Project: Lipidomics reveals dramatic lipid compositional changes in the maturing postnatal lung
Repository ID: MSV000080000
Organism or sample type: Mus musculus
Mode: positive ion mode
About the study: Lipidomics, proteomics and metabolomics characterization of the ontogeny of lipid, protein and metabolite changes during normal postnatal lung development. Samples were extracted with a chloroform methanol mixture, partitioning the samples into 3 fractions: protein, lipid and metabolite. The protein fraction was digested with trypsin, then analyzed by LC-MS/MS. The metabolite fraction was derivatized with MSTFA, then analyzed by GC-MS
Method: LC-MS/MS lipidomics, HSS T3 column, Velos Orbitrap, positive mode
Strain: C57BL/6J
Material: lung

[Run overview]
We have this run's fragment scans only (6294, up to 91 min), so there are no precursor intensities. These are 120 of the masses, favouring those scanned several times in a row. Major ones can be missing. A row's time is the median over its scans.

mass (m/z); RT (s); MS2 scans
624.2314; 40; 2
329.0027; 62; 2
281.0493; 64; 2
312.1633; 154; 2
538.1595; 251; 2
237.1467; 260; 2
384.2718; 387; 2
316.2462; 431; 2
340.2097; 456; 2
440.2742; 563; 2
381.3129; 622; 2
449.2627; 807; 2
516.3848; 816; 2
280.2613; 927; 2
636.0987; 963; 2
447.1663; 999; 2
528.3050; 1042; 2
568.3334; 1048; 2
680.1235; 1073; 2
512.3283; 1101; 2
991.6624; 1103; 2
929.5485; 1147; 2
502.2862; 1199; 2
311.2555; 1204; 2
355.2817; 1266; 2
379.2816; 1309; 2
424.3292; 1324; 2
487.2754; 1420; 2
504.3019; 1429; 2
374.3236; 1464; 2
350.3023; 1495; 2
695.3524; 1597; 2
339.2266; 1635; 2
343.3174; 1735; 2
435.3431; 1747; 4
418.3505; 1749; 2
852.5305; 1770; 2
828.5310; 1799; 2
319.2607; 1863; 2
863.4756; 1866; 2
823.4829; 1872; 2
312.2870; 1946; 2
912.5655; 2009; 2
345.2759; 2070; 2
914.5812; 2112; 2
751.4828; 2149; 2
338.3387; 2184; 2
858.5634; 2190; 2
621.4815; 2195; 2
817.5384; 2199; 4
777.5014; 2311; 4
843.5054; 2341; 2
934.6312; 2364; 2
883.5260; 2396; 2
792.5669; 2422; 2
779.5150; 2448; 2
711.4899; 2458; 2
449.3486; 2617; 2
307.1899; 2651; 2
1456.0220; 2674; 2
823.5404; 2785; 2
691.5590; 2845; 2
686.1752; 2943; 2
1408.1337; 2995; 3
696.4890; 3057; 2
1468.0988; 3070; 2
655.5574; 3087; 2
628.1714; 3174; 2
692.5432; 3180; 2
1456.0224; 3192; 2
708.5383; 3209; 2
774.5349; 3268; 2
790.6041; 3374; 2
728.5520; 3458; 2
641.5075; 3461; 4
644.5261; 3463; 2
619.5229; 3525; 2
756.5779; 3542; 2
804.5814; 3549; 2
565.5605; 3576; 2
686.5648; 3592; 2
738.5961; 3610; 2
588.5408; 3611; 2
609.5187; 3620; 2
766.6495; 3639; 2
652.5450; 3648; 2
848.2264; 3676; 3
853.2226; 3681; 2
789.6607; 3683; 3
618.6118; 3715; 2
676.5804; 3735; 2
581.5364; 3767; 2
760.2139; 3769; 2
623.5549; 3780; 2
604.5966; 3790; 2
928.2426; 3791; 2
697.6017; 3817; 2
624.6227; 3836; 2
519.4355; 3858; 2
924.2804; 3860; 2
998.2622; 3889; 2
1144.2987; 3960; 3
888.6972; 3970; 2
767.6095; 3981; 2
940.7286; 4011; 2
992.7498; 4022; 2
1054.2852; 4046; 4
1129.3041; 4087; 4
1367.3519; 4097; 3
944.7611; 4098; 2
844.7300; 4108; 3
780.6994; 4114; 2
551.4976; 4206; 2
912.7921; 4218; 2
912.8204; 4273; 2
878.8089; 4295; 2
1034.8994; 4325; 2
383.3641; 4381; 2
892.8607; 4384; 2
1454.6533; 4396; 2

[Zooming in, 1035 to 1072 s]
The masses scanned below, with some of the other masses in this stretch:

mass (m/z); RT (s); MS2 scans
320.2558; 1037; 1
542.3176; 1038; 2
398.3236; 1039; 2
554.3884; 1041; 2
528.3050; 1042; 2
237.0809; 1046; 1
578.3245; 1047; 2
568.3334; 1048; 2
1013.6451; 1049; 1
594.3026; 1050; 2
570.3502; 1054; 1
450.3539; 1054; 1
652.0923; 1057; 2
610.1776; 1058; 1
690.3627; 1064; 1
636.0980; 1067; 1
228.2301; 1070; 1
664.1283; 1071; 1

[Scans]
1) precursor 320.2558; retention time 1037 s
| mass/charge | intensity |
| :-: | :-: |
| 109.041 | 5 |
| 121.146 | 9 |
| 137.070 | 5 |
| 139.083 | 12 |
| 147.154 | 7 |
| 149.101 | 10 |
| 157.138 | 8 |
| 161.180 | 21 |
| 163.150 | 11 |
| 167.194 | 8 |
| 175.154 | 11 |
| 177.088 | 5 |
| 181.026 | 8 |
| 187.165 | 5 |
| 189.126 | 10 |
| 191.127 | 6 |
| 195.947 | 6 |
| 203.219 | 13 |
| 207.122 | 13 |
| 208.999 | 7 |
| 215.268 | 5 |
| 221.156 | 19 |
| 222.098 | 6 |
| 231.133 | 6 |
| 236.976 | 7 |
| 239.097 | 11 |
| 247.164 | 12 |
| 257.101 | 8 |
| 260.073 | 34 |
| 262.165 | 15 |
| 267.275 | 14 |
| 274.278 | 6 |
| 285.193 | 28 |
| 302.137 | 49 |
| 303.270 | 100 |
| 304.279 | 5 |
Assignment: Ion formula probably C20H34NO2+. Much of the strong signal is not assigned to this ion.

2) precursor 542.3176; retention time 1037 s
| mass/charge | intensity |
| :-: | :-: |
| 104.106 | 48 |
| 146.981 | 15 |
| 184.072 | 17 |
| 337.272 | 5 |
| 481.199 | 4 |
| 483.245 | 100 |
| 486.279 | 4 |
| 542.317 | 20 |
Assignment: Ion C26H50NNaO7P+, likely [M+Na]+ of C26H50NO7P; structure open.

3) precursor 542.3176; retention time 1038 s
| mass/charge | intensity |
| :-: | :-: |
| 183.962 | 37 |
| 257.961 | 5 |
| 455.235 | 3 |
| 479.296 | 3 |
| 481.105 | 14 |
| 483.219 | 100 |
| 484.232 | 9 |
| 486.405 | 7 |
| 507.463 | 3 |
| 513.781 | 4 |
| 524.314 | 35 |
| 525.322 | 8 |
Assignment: Ion formula C26H50NNaO7P+; adduct and structure open. This scan alone may not settle the call. Much of the strong signal is not assigned to this ion.

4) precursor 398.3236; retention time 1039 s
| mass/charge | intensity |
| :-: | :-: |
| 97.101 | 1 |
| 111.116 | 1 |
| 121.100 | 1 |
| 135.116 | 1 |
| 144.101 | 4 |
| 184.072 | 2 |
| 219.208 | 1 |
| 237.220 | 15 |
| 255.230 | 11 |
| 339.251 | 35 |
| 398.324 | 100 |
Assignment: Ion formula C23H44NO4+; adduct and structure open. Likely class: Fatty Acyls.

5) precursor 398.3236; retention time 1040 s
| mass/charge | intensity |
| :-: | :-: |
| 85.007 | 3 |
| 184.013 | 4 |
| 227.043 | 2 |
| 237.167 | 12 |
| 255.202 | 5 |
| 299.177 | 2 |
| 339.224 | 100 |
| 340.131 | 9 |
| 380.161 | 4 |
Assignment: Ion formula C23H44NO4+; adduct and structure open. This scan alone may not settle the call. Much of the strong signal is not assigned to this ion.

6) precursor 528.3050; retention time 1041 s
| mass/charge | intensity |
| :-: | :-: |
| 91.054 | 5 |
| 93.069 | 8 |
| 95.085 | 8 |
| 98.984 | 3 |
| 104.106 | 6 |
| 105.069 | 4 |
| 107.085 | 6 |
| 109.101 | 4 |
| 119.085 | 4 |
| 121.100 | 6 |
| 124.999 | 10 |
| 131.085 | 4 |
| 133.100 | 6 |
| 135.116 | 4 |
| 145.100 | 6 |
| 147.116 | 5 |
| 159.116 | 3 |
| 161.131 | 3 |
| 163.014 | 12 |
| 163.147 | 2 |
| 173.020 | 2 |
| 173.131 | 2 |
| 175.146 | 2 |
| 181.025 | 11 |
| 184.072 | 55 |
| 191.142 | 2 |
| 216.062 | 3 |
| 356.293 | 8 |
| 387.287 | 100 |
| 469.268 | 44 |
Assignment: Ion formula C27H47NO7P+; adduct and structure open. Likely class: Glycerophospholipids.

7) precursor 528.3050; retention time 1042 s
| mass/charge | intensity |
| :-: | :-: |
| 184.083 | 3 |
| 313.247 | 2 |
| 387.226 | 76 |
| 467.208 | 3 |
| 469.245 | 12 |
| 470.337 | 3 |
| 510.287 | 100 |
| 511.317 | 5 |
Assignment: Ion formula probably C27H47NO7P+. This scan alone may not settle the call.

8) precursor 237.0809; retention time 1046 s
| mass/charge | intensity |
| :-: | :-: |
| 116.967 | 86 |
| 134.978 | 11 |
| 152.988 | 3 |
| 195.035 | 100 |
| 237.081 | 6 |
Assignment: Likely inorganic or metal-containing ion.

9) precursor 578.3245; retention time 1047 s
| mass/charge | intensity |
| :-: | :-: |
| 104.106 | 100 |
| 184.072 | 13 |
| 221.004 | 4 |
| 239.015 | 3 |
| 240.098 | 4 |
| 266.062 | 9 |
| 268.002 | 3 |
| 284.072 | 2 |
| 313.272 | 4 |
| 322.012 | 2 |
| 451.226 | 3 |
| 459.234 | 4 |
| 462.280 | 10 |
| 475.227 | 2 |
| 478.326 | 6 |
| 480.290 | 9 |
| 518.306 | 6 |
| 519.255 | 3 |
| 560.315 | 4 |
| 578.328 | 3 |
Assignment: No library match. Ranked ion formulas (unconfirmed): C29H49NNaO9+, score 0.18. Low-mass fragments fit 104.106 C5H14NO+. Commonly read as 104.106 (choline), though other structures fit.

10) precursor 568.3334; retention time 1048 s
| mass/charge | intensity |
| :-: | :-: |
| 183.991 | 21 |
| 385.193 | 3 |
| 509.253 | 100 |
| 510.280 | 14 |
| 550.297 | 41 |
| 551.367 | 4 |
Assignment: Ion formula probably C28H52NNaO7P+. This scan alone may not settle the call.

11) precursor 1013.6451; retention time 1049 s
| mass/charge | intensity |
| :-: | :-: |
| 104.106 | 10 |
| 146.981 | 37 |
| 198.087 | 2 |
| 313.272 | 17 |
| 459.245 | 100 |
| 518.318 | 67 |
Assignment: Ion formula C48H100N2NaO14P2+; adduct and structure open.

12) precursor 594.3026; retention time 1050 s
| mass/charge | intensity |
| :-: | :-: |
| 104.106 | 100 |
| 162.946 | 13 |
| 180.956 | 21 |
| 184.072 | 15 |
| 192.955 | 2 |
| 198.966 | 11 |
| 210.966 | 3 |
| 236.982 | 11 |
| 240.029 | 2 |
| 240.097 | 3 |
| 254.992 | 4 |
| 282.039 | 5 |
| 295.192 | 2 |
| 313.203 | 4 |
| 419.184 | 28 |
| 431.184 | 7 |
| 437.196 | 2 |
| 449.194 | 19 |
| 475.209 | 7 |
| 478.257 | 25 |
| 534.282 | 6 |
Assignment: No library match. Ranked ion formulas (unconfirmed): C29H49NNaO8S+, score 0.20. Low-mass fragments fit 104.106 C5H14NO+. Commonly read as 104.106 (choline), though other structures fit.

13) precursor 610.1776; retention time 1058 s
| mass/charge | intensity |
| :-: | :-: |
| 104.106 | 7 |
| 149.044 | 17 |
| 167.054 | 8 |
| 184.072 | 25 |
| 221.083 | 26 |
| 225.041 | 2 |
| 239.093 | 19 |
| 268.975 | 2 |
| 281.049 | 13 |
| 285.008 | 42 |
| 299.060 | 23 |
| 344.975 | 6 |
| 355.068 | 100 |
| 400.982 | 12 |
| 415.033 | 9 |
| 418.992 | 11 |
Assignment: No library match. Formula: undetermined. Low-mass fragments fit 149.044 C5H9O5+, 104.106 C5H14NO+.

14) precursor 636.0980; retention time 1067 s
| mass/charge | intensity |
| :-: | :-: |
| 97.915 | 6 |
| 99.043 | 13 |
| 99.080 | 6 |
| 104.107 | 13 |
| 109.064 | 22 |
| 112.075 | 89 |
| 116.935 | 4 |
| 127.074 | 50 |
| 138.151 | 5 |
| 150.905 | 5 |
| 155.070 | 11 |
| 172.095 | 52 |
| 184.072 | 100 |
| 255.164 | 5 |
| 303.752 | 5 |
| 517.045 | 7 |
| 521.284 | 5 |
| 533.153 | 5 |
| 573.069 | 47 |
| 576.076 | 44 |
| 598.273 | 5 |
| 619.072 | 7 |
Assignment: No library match. Ranked ion formulas (unconfirmed): C22H31NNaO15S2+, score 0.41. Low-mass fragments fit 127.074 C7H11O2+, 112.075 C6H10NO+, 109.064 C7H9O+, 104.107 C5H14NO+, 99.043 C5H7O2+.

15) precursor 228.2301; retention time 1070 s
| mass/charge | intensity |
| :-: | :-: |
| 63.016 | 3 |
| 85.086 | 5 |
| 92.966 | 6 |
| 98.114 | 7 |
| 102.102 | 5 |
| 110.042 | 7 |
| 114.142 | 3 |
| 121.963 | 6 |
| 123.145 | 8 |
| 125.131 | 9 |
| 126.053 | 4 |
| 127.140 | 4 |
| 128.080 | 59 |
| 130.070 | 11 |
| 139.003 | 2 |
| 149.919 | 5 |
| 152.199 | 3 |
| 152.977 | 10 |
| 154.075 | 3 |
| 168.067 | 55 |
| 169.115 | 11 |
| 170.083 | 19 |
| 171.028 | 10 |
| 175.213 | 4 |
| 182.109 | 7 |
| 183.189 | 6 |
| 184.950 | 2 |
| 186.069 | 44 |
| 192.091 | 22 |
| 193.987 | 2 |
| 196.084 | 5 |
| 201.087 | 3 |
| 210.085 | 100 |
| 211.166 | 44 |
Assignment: Ion formula probably C14H30NO+. Much of the strong signal is not assigned to this ion.

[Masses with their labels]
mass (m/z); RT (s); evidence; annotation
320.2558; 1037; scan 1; tentatively C20H34NO2+ (the spectrum may be mixed)
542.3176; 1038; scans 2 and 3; probably C26H50NO7P [M+Na]+
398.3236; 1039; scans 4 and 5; C23H44NO4+
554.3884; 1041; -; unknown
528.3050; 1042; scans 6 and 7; C27H47NO7P+
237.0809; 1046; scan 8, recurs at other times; probably an inorganic or metal-containing ion (perhaps background, or a peak's tail)
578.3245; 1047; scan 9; unknown
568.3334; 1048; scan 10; tentatively C28H52NNaO7P+
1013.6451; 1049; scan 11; C48H100N2NaO14P2+
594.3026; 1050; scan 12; unknown
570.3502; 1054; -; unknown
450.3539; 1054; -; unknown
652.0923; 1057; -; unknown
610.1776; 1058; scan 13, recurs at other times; unknown (perhaps background, or a peak's tail)
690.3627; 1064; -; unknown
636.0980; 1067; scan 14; unknown
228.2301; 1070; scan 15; tentatively C14H30NO+ (the spectrum may be mixed)
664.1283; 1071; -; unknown